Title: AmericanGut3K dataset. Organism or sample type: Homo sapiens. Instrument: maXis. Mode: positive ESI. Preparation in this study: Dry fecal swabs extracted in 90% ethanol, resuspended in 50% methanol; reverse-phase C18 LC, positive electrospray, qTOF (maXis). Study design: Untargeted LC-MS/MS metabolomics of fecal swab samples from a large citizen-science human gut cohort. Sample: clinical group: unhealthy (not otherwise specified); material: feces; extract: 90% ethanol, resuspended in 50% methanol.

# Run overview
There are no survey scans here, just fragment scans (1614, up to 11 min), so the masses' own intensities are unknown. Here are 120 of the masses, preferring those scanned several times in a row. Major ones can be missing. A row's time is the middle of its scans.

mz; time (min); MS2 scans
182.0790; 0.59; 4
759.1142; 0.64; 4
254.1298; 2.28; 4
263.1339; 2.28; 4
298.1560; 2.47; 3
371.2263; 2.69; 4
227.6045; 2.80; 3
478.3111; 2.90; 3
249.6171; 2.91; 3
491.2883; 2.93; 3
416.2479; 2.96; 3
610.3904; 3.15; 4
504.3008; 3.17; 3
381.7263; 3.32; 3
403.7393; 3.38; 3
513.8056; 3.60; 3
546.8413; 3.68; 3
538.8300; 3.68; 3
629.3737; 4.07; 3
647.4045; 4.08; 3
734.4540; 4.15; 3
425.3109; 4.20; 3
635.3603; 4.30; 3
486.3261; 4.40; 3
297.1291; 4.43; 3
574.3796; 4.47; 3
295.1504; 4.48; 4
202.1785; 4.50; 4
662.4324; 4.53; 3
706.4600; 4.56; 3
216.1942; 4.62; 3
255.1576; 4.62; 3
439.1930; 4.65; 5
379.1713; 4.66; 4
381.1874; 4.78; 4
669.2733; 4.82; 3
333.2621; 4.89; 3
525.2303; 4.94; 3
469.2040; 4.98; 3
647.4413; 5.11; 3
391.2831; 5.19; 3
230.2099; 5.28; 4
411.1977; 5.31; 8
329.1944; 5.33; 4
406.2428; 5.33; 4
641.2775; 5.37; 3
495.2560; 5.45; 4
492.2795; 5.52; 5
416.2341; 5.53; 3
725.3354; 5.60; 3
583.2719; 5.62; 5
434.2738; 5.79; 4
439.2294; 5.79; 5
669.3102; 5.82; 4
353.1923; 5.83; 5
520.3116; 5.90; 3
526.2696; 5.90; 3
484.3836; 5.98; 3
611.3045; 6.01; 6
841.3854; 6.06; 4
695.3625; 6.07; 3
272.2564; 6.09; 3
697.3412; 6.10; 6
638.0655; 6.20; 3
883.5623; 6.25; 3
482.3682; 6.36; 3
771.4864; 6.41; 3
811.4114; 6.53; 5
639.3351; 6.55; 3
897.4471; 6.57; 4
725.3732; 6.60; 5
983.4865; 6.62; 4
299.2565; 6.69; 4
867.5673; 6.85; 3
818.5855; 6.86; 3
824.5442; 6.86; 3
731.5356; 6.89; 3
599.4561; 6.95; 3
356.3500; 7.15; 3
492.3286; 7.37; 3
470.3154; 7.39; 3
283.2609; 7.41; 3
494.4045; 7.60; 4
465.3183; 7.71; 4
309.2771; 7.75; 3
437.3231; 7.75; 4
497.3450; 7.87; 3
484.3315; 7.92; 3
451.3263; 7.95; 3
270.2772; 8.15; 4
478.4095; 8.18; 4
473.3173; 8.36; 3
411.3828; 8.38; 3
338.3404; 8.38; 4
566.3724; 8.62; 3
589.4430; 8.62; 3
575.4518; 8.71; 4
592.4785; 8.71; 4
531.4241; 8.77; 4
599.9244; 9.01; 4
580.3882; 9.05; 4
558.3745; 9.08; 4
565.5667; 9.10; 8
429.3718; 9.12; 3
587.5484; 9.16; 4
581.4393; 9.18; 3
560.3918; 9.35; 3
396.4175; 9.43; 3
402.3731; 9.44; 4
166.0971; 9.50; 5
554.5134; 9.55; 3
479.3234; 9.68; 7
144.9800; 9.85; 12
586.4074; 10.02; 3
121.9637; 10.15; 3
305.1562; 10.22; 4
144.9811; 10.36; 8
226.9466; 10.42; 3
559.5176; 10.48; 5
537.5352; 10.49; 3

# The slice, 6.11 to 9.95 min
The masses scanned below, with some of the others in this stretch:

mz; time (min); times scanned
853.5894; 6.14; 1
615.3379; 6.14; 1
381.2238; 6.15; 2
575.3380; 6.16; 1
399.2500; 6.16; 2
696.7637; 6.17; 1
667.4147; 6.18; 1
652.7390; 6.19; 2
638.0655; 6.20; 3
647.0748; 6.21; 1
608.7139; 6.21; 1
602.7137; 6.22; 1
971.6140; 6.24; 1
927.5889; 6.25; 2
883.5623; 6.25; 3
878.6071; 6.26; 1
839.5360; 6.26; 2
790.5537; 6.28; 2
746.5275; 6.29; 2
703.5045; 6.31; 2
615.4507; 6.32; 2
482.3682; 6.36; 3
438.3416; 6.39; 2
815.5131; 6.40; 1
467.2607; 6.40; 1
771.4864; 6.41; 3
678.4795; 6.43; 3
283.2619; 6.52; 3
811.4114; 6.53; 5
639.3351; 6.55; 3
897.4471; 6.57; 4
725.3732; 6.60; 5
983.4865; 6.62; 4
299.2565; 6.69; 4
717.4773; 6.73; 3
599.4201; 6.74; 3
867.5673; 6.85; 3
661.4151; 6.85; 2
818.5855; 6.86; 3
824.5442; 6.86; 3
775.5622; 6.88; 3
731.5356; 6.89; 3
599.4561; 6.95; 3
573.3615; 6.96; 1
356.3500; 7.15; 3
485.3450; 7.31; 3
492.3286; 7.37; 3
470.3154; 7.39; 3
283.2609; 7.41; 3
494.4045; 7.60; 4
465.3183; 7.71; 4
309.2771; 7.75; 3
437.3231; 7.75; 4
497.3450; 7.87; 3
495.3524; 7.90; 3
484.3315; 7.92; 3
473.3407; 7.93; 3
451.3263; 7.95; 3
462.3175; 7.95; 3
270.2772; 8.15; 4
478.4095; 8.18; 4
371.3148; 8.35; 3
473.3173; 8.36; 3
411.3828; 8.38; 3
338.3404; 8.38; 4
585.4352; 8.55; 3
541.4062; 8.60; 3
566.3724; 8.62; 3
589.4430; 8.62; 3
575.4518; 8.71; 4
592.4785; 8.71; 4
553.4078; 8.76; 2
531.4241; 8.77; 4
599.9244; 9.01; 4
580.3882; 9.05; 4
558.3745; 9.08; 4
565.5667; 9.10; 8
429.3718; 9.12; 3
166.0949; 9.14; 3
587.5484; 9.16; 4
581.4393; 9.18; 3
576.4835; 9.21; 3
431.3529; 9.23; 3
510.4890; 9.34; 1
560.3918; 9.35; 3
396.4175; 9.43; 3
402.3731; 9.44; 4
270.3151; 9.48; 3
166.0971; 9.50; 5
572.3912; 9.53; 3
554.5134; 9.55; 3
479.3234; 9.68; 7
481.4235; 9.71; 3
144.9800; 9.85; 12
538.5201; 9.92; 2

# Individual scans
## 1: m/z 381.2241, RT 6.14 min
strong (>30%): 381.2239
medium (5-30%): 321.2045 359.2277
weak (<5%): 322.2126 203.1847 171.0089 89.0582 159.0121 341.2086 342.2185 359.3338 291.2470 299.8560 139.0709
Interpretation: Tentative composition C19H34NaO6+.

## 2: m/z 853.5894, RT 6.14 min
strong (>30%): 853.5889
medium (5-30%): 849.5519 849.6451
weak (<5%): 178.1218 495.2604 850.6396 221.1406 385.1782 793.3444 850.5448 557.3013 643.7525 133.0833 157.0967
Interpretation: Tentative composition C42H86NaO15+. Another ion of the same compound would help confirm this.

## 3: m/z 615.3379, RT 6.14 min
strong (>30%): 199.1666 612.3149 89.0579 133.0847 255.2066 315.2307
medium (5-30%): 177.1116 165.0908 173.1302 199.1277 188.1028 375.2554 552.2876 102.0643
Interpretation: Tentative composition C31H51O12+. A better scan would help confirm this.

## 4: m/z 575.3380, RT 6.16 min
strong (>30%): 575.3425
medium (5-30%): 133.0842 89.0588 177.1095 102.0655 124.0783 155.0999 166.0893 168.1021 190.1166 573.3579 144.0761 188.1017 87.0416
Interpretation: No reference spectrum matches. No formula scored well. Small ions: 144.0761 C5H10N3O2+, 102.0655 C3H8N3O+, 89.0588 C4H9O2+.

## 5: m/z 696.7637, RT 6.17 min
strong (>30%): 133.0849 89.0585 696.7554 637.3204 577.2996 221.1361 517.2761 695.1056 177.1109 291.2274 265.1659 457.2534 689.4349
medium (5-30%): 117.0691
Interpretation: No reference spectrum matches. No formula scored well. Small ions: 117.0691 C9H9+, 89.0585 C4H9O2+.

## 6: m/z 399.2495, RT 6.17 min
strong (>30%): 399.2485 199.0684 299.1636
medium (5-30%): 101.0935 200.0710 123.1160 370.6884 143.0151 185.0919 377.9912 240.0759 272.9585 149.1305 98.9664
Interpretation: Ion formula C18H40O7P+; adduct and structure open. A better scan would help confirm this.

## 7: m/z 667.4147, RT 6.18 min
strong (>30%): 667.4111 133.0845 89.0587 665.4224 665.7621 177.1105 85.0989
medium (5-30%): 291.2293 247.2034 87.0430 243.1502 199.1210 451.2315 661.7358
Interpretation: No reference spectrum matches. No formula scored well. Small ions: 89.0587 C4H9O2+, 87.0430 C4H7O2+.

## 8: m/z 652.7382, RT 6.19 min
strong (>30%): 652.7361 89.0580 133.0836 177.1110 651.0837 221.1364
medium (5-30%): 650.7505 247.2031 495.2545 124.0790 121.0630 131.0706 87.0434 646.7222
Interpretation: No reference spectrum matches. No formula scored well. Small ions: 131.0706 C6H11O3+, 87.0434 C4H7O2+.

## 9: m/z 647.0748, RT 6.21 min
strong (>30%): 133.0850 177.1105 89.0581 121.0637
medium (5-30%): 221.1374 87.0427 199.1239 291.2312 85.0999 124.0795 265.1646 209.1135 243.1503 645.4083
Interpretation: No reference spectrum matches. No formula scored well. Small ions: 85.0999 C6H13+.

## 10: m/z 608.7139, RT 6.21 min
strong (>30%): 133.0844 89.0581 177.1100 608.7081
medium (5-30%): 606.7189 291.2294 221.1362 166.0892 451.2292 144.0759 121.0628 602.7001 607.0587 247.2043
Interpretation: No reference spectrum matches. No formula scored well. Small ions: 144.0759 C5H10N3O2+.

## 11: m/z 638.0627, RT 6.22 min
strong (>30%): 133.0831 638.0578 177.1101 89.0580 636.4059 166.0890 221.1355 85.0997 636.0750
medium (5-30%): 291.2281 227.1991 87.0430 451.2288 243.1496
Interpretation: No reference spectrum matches. No formula scored well. Small ions: 87.0430 C4H7O2+.

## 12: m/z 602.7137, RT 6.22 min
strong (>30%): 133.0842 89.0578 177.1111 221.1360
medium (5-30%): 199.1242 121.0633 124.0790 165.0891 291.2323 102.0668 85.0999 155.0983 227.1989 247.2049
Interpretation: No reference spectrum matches. No formula scored well. Small ions: 85.0999 C6H13+.

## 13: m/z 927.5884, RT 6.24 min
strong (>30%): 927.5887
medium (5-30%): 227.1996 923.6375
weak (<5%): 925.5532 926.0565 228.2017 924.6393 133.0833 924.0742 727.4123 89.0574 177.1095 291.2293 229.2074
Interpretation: Tentative composition C44H88NaO18+. A better scan would help confirm this.

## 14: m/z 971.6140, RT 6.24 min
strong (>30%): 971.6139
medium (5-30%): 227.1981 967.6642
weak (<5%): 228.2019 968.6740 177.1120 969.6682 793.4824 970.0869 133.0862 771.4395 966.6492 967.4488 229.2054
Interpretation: Tentative composition C46H92NaO19+. Another ion of the same compound would help confirm this.

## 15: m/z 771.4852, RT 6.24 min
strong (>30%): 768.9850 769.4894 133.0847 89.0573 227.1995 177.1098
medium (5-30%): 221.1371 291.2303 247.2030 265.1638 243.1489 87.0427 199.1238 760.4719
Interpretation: Tentative composition C39H72NaO13+. A better scan would help confirm this.

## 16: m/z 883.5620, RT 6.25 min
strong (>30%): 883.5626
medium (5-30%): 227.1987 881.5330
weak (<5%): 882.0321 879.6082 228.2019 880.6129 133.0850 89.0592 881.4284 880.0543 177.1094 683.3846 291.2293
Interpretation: Tentatively CCCCCCCCCCCC(=O)OCCOCCOCCOCCOCCOCCOCCOCCOCCOCCOCCOCCOCCOCCOCCO or a related isomer (C42H84O17, [M+Na]+).

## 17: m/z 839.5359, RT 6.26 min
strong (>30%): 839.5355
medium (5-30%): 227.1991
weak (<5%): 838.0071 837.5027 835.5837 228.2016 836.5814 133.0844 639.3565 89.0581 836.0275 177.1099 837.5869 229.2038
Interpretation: Tentatively CCCCCCCCCCCC(=O)OCCOCCOCCOCCOCCOCCOCCOCCOCCOCCOCCOCCOCCOCCO or a related isomer (C40H80O16, [M+Na]+).

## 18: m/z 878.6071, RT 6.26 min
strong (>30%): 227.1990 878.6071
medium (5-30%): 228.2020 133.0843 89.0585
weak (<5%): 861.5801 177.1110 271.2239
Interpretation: Comes out with scan 16, and the two masses fit one molecule, C42H84O17, as [M+Na]+ there and [M+NH4]+ here. [M+NH4]+ of C42H84O17; probably CCCCCCCCCCCC(=O)OCCOCCOCCOCCOCCOCCOCCOCCOCCOCCOCCOCCOCCOCCOCCO or a near isomer.
Annotated peaks: 89.0585: C4H9O2+; 227.1990: C14H27O2+; 878.6071: C42H88NO17+ precursor

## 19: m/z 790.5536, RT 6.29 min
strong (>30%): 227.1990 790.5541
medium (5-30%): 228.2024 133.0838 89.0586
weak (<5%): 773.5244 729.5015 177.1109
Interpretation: [M+NH4]+ of C38H76O15; probably CCCCCCCCCCCC(=O)OCCOCCOCCOCCOCCOCCOCCOCCOCCOCCOCCOCCOCCO or a near isomer.
Annotated peaks: 89.0586: C4H9O2+; 227.1990: C14H27O2+; 773.5244: C38H77O15+; 790.5541: C38H80NO15+ precursor

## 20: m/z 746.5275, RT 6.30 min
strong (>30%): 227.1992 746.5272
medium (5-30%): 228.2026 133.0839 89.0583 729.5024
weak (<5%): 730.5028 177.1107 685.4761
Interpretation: [M+NH4]+ of C36H72O14; probably CCCCCCCCCCCC(=O)OCCOCCOCCOCCOCCOCCOCCOCCOCCOCCOCCOCCO or a near isomer. Class: Fatty Acyls.
Annotated peaks: 227.1992: C14H27O2+; 729.5024: C36H73O14+; 746.5272: C36H76NO14+ precursor

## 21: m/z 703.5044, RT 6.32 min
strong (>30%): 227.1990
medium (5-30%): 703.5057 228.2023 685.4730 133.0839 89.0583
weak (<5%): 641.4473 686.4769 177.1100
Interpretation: Tentative composition C34H72NO13+. What was isolated is the M+1 isotope of that ion.

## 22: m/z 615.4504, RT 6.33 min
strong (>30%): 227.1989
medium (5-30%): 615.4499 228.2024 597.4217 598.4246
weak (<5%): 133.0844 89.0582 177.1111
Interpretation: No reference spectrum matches. Tentative formulas, best first: C35H59N4O5+, score 0.09.

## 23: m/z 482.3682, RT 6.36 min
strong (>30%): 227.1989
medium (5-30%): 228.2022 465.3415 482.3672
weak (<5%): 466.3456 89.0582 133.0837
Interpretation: [M+NH4]+ of C24H48O8; probably CCCCCCCCCCCC(=O)OCCOCCOCCOCCOCCOCCO or a near isomer. Class: Fatty Acyls.
Annotated peaks: 227.1989: C14H27O2+; 465.3415: C24H49O8+; 482.3672: C24H52NO8+ precursor

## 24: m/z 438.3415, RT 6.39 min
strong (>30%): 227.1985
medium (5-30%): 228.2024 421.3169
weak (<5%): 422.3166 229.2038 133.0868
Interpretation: Tentative composition C22H48NO7+. This spectrum alone may not be enough to confirm it.

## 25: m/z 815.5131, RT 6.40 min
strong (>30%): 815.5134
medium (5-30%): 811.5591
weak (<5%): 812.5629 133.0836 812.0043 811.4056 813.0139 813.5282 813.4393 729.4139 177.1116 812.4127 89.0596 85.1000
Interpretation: Tentative composition C41H76NaO14+. Another ion of the same compound would help confirm this.

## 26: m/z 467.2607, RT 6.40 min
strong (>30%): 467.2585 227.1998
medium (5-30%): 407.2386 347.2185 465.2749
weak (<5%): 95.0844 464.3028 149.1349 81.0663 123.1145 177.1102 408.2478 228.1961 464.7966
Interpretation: C23H40NaO8+; most likely C23H40O8 as [M+Na]+. No structure assigned.
Annotated peaks: 95.0844: C7H11+; 227.1998: C14H27O2+; 347.2185: C19H32NaO4+; 407.2386: C21H36NaO6+; 467.2585: C23H40NaO8+ precursor

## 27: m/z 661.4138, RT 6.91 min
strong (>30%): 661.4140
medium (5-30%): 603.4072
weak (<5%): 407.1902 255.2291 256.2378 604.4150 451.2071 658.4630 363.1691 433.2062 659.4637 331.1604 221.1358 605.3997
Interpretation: C32H62NaO12+; most likely C32H62O12 as [M+Na]+. No structure assigned.
Annotated peaks: 331.1604: C12H27O10+; 433.2062: C18H34NaO10+; 661.4140: C32H62NaO12+ precursor
Ranked candidates for C32H62O12 [M+Na]+: 23% CCCCCCCCCCCCCC(=O)OCCOCCOCCOCCOCCOCCOCCOCCOCC(=O)O (in silico); 77% none of these

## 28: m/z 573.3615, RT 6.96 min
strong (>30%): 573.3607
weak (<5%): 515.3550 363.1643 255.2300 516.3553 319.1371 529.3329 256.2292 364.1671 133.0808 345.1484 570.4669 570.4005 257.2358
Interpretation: C28H54NaO10+; most likely C28H54O10 as [M+Na]+. No structure assigned.
Annotated peaks: 255.2300: C16H31O2+; 363.1643: C16H27O9+; 573.3607: C28H54NaO10+ precursor
Ranked candidates for C28H54O10 [M+Na]+: 22% CCCCCCCCCCCCCC(=O)OCCOCCOCCOCCOCCOCCOCC(=O)O (in silico); 78% none of these

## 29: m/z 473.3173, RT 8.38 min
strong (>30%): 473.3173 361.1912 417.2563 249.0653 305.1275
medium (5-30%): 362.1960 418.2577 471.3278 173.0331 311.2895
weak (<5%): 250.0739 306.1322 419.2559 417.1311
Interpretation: C29H46O3P+; most likely C29H45O3P as [M+H]+. No structure assigned. Class: Benzene and substituted derivatives.
Annotated peaks: 305.1275: C17H22O3P+; 361.1912: C21H30O3P+; 417.2563: C25H38O3P+; 473.3173: C29H46O3P+ precursor
Ranked candidates for C29H45O3P [M+H]+: 25% CC(C)(C)c1ccc(OP(C)(=O)Oc2ccc(C(C)(C)C)cc2C(C)(C)C)c(C(C)(C)C)c1; 14% bis(2,4-ditert-butylphenyl) methyl phosphite, COP(Oc1ccc(C(C)(C)C)cc1C(C)(C)C)Oc1ccc(C(C)(C)C)cc1C(C)(C)C; 11% Cc1cc(C(C)(C)C)c(OP(O)Oc2ccc(C(C)(C)C)cc2C(C)(C)C)c(C(C)(C)C)c1; 50% none of these

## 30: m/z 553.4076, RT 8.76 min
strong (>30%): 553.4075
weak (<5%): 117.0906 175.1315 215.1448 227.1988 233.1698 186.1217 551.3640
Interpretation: Ion formula C30H58NaO7+; adduct and structure open. Another ion of the same compound would help confirm this.
Annotated peaks: 117.0906: C6H13O2+; 175.1315: C9H19O3+; 227.1988: C14H27O2+; 553.4075: C30H58NaO7+ precursor

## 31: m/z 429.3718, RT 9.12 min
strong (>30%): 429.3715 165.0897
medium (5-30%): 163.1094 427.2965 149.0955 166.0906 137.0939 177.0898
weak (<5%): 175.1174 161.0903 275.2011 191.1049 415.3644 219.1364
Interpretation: Ion formula C29H49O2+; adduct and structure open.
Annotated peaks: 149.0955: C10H13O+; 165.0897: C10H13O2+; 177.0898: C11H13O2+; 219.1364: C14H19O2+; 275.2011: C18H27O2+; 429.3715: C29H49O2+ precursor

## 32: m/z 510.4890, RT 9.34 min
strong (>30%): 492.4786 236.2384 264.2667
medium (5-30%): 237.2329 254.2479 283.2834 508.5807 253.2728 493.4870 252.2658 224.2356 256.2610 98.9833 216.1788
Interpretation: Level 3: Cer 32:1;O2 | C32H63NO3 | [M+H]+.
Annotated peaks: 224.2356: C15H30N+; 254.2479: C16H32NO+; 264.2667: C18H34N+; 492.4786: C32H62NO2+

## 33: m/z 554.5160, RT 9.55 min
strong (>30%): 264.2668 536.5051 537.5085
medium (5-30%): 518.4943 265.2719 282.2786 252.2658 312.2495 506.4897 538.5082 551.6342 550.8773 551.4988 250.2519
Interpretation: C34H68NO4+; most likely C34H67NO4 as [M+H]+. No structure assigned. Class: Organooxygen compounds.
Annotated peaks: 250.2519: C17H32N+; 264.2668: C18H34N+; 282.2786: C18H36NO+; 506.4897: C33H64NO2+; 518.4943: C34H64NO2+; 536.5051: C34H66NO3+

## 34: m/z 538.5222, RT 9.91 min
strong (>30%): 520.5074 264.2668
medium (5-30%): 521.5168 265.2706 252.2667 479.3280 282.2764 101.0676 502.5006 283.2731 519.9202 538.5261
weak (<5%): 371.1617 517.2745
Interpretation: Lipid: Cer 18:1;O2/16:0 (C34H67NO3, [M+H]+).
Annotated peaks: 252.2667: C17H34N+; 264.2668: C18H34N+; 520.5074: C34H66NO2+

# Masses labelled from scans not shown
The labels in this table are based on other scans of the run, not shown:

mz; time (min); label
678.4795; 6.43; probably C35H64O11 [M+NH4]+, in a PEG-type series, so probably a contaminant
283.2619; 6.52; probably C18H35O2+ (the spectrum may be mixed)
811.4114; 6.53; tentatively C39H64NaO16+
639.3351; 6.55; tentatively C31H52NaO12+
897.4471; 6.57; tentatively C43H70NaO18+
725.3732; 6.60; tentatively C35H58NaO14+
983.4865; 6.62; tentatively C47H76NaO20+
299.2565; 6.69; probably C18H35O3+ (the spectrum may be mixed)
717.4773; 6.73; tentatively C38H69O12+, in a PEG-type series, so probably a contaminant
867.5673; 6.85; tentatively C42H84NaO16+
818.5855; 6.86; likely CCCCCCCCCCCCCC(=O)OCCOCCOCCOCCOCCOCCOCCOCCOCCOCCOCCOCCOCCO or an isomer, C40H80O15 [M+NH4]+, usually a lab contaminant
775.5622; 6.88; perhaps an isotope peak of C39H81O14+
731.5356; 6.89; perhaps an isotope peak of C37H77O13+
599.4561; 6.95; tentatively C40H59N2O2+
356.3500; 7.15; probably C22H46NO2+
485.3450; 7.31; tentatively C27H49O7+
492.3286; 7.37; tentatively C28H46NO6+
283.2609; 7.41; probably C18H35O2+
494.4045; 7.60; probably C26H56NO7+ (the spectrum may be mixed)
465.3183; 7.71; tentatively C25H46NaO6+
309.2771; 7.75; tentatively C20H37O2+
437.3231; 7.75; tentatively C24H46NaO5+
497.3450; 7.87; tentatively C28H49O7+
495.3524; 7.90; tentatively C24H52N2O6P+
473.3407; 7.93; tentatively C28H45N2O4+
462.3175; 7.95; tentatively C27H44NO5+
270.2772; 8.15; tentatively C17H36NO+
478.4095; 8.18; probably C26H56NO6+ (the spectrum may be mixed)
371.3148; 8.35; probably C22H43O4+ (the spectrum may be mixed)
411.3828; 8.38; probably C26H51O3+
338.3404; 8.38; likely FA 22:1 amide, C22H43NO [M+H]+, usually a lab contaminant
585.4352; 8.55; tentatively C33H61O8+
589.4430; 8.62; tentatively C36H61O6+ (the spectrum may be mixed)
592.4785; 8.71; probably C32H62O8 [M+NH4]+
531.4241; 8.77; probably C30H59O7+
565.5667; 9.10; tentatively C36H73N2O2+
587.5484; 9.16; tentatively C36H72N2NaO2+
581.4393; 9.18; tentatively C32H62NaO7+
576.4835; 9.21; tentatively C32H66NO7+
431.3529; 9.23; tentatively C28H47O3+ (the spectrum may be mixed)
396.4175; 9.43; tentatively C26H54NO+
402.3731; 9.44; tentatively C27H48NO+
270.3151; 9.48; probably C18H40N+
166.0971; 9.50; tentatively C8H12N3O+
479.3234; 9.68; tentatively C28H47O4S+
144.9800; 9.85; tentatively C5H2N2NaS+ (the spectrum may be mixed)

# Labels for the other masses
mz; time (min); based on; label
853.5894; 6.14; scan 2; tentatively C42H86NaO15+
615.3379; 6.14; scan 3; tentatively C31H51O12+
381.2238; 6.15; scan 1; tentatively C19H34NaO6+
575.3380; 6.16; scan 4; unlabelled
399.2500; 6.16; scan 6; probably C18H40O7P+
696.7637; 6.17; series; probably an ethoxylated polymer, in a series 44.026 Da apart in neutral mass
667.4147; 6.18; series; probably an ethoxylated polymer, in a series 44.026 Da apart in neutral mass
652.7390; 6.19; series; probably an ethoxylated polymer, in a series 44.026 Da apart in neutral mass
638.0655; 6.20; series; probably an ethoxylated polymer, in a series 44.026 Da apart in neutral mass
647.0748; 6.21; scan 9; unlabelled
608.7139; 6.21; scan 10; unlabelled
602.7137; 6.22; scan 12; unlabelled
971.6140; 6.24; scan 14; tentatively C46H92NaO19+
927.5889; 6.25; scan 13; tentatively C44H88NaO18+
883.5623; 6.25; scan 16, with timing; probably [M+Na]+ of the molecule that gives 878.6071 (C42H84O17), usually a lab contaminant
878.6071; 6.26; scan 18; likely CCCCCCCCCCCC(=O)OCCOCCOCCOCCOCCOCCOCCOCCOCCOCCOCCOCCOCCOCCOCCO or an isomer, C42H84O17 [M+NH4]+, usually a lab contaminant
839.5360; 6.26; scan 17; tentatively CCCCCCCCCCCC(=O)OCCOCCOCCOCCOCCOCCOCCOCCOCCOCCOCCOCCOCCOCCO or an isomer, C40H80O16 [M+Na]+, usually a lab contaminant
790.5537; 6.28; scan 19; likely CCCCCCCCCCCC(=O)OCCOCCOCCOCCOCCOCCOCCOCCOCCOCCOCCOCCOCCO or an isomer, C38H76O15 [M+NH4]+, usually a lab contaminant
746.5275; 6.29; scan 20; likely CCCCCCCCCCCC(=O)OCCOCCOCCOCCOCCOCCOCCOCCOCCOCCOCCOCCO or an isomer, C36H72O14 [M+NH4]+, usually a lab contaminant
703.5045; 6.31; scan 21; perhaps an isotope peak of C34H72NO13+, in a PEG-type series, so probably a contaminant
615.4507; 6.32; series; probably an ethoxylated polymer, in a series 44.026 Da apart in neutral mass
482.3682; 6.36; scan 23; likely CCCCCCCCCCCC(=O)OCCOCCOCCOCCOCCOCCO or an isomer, C24H48O8 [M+NH4]+, usually a lab contaminant
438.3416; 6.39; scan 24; tentatively C22H48NO7+
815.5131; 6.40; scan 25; tentatively C41H76NaO14+, in a PEG-type series, so probably a contaminant
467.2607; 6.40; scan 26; probably C23H40O8 [M+Na]+
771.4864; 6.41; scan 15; tentatively C39H72NaO13+, in a PEG-type series, so probably a contaminant
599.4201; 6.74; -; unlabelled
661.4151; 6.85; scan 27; probably C32H62O12 [M+Na]+, in a PEG-type series, so probably a contaminant
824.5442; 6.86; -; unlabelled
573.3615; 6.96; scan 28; probably C28H54O10 [M+Na]+, in a PEG-type series, so probably a contaminant
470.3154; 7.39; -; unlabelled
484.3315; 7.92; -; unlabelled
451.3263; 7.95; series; probably an ethoxylated polymer, in a series 44.026 Da apart in neutral mass
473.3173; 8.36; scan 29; probably C29H45O3P [M+H]+
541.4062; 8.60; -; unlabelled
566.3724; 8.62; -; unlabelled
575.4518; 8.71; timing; probably [M+H]+ of the molecule that gives 592.4785 (C32H62O8)
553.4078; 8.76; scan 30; probably C30H58NaO7+
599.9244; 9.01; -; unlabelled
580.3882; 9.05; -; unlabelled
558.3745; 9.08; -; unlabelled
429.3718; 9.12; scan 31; C29H49O2+
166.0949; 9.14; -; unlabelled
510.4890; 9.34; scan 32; Cer 32:1;O2, C32H63NO3 [M+H]+
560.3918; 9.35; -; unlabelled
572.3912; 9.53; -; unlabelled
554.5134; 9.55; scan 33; probably C34H67NO4 [M+H]+
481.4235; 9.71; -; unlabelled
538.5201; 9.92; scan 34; Cer 18:1;O2/16:0, C34H67NO3 [M+H]+

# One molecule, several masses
- At 6.26 min, 2 masses probably come from one molecule, likely CCCCCCCCCCCC(=O)OCCOCCOCCOCCOCCOCCOCCOCCOCCOCCOCCOCCOCCOCCOCCO or an isomer (C42H84O17), usually a lab contaminant: 878.6071 [M+NH4]+ and 883.5623 [M+Na]+.
- At 8.71 min, 2 masses probably come from one molecule, C32H62O8: 592.4785 [M+NH4]+ and 575.4518 [M+H]+.